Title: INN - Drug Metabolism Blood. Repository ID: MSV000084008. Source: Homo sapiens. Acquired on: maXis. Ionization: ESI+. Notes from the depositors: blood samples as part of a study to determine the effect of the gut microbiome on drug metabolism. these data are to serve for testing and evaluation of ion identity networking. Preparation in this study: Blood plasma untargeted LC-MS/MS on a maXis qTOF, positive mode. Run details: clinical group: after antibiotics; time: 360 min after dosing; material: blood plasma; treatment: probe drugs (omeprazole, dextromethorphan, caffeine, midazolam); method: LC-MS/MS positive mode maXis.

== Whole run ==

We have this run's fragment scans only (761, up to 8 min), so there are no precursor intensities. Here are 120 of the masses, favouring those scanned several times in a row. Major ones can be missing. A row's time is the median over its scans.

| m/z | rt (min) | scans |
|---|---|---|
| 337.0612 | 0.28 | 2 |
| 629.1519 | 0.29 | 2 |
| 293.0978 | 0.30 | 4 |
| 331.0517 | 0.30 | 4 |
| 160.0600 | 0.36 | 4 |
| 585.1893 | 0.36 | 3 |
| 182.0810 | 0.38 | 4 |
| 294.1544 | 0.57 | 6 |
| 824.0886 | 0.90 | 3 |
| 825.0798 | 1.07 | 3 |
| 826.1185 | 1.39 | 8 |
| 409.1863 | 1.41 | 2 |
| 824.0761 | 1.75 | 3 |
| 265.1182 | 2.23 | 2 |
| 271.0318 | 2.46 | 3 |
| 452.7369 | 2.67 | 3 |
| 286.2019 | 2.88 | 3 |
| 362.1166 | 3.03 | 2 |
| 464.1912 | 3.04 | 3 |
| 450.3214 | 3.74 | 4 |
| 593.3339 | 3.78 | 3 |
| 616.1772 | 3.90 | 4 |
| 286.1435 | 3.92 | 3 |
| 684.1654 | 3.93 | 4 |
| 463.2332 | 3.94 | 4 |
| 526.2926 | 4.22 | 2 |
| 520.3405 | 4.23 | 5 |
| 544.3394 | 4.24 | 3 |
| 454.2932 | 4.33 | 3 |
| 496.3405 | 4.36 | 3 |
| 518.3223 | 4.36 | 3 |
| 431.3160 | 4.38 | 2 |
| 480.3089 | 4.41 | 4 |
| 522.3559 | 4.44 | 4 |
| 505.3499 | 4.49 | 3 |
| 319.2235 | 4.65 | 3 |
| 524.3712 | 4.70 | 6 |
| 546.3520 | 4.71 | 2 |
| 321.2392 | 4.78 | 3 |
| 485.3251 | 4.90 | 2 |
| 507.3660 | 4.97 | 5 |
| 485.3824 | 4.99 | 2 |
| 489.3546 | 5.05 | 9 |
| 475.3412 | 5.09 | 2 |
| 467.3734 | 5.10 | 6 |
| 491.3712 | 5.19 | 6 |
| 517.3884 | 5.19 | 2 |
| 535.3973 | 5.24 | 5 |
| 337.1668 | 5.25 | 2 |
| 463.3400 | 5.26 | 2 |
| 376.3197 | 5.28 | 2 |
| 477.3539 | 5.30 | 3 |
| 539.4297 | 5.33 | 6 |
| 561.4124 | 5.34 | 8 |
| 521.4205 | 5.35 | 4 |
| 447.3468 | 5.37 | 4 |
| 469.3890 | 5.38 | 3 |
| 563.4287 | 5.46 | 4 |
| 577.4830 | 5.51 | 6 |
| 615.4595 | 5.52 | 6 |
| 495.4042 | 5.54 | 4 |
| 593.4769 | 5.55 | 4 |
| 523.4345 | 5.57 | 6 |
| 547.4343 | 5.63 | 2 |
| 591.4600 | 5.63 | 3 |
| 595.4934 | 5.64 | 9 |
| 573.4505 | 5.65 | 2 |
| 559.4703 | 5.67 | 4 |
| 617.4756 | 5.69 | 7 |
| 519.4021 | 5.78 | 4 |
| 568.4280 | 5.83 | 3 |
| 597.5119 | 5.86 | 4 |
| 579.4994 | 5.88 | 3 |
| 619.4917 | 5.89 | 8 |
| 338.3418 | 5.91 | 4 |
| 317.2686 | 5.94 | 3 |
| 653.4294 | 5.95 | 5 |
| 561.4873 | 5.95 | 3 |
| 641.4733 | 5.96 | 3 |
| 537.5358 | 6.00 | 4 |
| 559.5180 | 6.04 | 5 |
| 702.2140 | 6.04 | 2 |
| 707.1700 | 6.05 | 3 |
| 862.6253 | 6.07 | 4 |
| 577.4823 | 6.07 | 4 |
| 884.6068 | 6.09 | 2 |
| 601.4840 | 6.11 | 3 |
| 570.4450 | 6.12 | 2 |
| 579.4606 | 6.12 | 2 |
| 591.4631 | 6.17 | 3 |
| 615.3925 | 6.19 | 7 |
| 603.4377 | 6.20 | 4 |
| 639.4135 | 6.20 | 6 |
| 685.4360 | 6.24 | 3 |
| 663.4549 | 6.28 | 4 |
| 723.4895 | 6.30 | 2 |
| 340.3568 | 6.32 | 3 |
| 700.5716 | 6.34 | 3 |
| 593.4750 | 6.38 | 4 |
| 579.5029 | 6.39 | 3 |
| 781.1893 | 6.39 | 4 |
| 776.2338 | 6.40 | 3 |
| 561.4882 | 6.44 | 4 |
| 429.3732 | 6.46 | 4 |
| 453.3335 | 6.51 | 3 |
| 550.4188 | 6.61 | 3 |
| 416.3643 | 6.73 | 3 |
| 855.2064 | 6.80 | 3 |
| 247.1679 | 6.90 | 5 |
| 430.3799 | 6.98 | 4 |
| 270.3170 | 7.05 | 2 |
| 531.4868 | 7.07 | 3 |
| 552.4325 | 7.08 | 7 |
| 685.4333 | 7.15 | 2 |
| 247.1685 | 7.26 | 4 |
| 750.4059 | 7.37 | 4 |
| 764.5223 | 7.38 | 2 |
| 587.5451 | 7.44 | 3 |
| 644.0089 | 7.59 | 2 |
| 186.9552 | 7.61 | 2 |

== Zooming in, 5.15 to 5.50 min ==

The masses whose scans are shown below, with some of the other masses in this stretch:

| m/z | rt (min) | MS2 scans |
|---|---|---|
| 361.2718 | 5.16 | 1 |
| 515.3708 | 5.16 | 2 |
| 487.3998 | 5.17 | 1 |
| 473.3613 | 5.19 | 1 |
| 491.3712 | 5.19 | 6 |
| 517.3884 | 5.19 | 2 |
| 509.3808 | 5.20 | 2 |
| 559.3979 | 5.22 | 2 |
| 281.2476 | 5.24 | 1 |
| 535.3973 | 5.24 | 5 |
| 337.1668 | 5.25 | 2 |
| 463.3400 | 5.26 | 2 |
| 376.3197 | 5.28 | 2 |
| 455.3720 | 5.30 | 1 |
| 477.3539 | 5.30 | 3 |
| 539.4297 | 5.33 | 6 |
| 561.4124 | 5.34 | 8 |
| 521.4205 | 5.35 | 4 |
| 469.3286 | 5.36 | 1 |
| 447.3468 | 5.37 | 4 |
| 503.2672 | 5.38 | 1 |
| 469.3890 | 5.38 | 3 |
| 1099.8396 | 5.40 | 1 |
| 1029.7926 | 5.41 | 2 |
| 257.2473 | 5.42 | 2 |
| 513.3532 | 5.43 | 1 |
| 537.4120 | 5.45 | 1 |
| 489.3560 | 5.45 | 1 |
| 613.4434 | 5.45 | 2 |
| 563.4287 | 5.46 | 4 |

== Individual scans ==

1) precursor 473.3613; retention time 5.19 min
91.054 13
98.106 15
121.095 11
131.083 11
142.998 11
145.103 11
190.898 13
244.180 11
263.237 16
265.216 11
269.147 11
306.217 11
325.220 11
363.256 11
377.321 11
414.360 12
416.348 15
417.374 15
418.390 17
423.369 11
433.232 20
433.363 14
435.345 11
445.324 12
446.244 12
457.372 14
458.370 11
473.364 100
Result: Tentative composition C30H49O4+. This scan alone may not settle the call.

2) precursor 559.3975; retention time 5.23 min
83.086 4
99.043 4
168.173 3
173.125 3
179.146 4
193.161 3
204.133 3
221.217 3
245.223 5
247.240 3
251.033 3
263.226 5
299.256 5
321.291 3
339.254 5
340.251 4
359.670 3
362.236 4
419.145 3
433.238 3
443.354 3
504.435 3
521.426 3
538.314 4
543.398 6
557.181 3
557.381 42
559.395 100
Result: Fragments with one fitting formula: 168.173 C11H22N+, 83.086 C6H11+. No formula scored well. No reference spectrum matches.

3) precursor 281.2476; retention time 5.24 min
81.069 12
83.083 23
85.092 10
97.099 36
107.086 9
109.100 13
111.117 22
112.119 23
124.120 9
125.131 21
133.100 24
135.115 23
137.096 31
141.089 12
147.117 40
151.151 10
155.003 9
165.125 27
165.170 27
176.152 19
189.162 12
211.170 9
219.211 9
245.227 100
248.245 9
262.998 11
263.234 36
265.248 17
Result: Ion formula C18H33O2+; adduct and structure open. Estimated probability 0.99.
Peaks:
81.069 C6H9+
97.099 C7H13+
107.086 C8H11+
109.100 C8H13+
111.117 C8H15+
125.131 C9H17+
133.100 C10H13+
137.096 C9H13O+
147.117 C11H15+
211.170 C13H23O2+
219.211 C16H27+
245.227 C18H29+

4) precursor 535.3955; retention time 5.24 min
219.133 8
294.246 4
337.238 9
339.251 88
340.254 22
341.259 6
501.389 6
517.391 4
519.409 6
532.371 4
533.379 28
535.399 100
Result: Tentative composition C32H55O6+. This scan alone may not settle the call. Estimated probability 0.74.
Peaks:
337.238 C20H33O4+
339.251 C20H35O4+
517.391 C32H53O5+
535.399 precursor

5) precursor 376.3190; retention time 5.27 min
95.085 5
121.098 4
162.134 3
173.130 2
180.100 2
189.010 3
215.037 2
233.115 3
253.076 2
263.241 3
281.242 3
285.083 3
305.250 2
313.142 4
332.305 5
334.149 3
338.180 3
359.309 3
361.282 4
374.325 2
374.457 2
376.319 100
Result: Tentative composition C24H42NO2+. This scan alone may not settle the call.

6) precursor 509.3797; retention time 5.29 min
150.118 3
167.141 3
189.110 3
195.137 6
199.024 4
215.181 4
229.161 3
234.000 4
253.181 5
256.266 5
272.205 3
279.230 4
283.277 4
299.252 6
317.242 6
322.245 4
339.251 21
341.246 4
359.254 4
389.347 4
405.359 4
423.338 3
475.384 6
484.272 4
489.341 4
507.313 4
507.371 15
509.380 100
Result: Tentative composition C30H53O6+. This scan alone may not settle the call.

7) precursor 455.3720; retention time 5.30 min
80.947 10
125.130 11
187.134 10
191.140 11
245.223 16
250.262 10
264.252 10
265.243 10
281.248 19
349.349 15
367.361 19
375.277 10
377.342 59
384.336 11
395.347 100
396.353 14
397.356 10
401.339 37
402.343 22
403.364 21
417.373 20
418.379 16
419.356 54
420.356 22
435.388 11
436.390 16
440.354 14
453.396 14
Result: Ion formula C27H51O5+; adduct and structure open. This scan alone may not settle the call. Much of the strong signal is not assigned to this ion.

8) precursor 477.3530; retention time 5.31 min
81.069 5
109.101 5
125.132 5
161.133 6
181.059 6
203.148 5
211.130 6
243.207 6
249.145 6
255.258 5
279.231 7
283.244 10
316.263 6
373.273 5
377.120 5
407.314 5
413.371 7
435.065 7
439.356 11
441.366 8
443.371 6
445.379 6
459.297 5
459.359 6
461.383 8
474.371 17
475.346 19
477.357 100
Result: Tentative composition C29H49O5+. This scan alone may not settle the call.

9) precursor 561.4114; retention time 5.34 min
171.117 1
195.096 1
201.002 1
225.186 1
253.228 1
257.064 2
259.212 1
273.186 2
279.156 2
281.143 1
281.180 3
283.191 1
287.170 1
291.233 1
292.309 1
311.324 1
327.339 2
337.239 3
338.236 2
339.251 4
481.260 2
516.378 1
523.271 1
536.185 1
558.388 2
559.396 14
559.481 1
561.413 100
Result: Tentative composition C32H58NaO6+. This scan alone may not settle the call.

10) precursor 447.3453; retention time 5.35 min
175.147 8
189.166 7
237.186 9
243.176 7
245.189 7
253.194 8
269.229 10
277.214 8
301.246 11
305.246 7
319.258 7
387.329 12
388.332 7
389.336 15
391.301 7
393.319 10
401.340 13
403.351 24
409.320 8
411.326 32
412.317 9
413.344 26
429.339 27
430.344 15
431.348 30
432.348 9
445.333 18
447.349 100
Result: Tentative composition C28H47O4+.

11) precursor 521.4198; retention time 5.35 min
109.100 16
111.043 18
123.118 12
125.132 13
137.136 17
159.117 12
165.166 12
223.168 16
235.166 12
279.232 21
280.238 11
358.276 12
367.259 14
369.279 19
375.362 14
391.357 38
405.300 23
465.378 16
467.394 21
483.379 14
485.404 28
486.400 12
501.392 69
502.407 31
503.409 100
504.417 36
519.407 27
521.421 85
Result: Tentative composition C32H57O5+. This scan alone may not settle the call. Estimated probability 0.78.
Peaks:
109.100 C8H13+
111.043 C6H7O2+
123.118 C9H15+
125.132 C9H17+
159.117 C12H15+
223.168 C14H23O2+
279.232 C18H31O2+
375.362 C26H47O+
391.357 C26H47O2+
405.300 C25H41O4+
485.404 C32H53O3+
503.409 C32H55O4+
521.421 precursor

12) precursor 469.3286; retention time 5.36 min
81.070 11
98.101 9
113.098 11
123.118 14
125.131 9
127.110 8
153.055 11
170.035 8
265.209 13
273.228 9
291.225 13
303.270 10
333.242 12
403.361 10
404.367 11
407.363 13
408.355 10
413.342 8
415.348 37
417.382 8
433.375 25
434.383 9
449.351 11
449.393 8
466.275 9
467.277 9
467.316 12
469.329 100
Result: Tentative composition C28H46NaO4+. This ion alone may not settle the call.

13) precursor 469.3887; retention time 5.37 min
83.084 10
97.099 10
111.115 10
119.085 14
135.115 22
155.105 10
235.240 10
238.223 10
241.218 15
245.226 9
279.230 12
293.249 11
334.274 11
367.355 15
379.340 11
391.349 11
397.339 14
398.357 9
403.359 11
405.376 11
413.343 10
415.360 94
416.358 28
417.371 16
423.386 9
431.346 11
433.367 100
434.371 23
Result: Tentative composition C28H53O5+. Estimated probability 0.69.
Peaks:
83.084 C6H11+
111.115 C8H15+
119.085 C9H11+
155.105 C9H15O2+
235.240 C17H31+
241.218 C15H29O2+
245.226 C18H29+
279.230 C18H31O2+
293.249 C19H33O2+
367.355 C24H47O2+
379.340 C28H43+
403.359 C27H47O2+
405.376 C27H49O2+
415.360 C28H47O2+
423.386 C27H51O3+
433.367 C28H49O3+

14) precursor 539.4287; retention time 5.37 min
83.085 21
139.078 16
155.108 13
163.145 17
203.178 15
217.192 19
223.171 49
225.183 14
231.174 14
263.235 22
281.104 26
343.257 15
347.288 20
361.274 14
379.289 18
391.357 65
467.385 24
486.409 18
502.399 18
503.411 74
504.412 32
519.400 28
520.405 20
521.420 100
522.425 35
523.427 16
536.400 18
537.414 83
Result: Tentative composition C32H59O6+. Estimated probability 0.72.
Peaks:
83.085 C6H11+
155.108 C9H15O2+
203.178 C15H23+
223.171 C14H23O2+
225.183 C14H25O2+
231.174 C16H23O+
263.235 C18H31O+
379.289 C23H39O4+
391.357 C26H47O2+
467.385 C32H51O2+
503.411 C32H55O4+
521.420 C32H57O5+

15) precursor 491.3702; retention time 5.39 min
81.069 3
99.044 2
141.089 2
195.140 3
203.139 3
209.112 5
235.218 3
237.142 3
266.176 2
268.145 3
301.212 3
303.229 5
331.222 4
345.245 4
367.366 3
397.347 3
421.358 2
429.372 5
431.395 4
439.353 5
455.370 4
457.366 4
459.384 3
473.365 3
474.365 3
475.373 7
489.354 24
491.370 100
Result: Tentative composition C30H51O5+. This scan alone may not settle the call.

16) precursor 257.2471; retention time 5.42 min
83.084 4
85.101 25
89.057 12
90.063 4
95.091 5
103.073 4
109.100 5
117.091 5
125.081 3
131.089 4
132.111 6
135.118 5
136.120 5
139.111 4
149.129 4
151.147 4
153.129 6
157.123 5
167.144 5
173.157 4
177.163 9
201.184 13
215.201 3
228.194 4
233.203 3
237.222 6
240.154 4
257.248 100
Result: Likely formula C16H32O2 ([M+H]+, ion C16H33O2+).

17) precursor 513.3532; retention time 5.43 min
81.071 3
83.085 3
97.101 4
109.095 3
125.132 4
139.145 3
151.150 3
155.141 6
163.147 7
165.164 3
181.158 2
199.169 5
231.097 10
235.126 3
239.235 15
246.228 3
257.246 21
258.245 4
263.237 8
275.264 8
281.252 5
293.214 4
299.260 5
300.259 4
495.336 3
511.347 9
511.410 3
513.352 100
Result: Tentative composition C30H50NaO5+. This ion alone may not settle the call. Estimated probability 0.72.
Peaks:
81.071 C6H9+
83.085 C6H11+
97.101 C7H13+
125.132 C9H17+
151.150 C11H19+
165.164 C12H21+
199.169 C12H23O2+
231.097 C12H16NaO3+
239.235 C16H31O+
257.246 C16H33O2+
293.214 C18H29O3+
299.260 C18H35O3+
513.352 precursor

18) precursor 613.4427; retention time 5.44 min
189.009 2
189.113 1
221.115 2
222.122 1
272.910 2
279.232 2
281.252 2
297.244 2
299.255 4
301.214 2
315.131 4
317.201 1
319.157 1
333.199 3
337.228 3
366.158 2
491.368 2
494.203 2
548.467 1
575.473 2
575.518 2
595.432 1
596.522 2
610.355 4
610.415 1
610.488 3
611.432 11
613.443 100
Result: Tentative composition C38H61O6+. This scan alone may not settle the call.

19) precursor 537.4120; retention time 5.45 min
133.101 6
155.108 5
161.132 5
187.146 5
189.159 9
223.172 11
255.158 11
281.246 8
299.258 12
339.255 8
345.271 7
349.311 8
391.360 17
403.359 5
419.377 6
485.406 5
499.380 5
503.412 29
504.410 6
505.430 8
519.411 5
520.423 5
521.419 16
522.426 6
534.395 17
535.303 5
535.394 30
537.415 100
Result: Tentative composition C30H58NaO6+. This ion alone may not settle the call.

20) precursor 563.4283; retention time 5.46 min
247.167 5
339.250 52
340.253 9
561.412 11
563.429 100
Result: Tentative composition C32H60NaO6+. Estimated probability 0.59.

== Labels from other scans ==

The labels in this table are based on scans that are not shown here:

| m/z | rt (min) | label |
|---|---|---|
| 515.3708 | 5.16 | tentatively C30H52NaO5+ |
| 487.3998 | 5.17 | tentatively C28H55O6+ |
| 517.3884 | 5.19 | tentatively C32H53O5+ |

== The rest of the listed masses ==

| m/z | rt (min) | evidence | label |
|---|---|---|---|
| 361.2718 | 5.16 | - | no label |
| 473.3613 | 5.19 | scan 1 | tentatively C30H49O4+ |
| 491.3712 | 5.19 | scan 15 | tentatively C30H51O5+ |
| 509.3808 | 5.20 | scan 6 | tentatively C30H53O6+ |
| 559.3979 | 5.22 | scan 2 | no label |
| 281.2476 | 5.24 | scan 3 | C18H33O2+ |
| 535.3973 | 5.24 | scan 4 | tentatively C32H55O6+ |
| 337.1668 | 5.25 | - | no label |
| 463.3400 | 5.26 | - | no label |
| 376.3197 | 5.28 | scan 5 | tentatively C24H42NO2+ |
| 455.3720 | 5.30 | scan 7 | probably C27H51O5+ (the spectrum may be mixed) |
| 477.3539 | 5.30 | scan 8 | tentatively C29H49O5+ |
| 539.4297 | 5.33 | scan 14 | tentatively C32H59O6+ |
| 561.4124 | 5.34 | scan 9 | tentatively C32H58NaO6+ |
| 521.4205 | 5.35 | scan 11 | tentatively C32H57O5+ |
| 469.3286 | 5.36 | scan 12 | tentatively C28H46NaO4+ |
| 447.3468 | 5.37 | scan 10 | tentatively C28H47O4+ |
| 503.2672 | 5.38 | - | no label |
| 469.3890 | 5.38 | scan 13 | tentatively C28H53O5+ |
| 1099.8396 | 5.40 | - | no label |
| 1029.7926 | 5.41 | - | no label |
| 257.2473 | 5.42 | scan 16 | probably C16H32O2 [M+H]+ |
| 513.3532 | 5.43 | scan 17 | tentatively C30H50NaO5+ |
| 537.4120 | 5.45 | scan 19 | tentatively C30H58NaO6+ |
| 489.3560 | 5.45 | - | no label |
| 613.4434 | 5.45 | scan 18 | tentatively C38H61O6+ |
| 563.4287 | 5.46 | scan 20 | tentatively C32H60NaO6+ |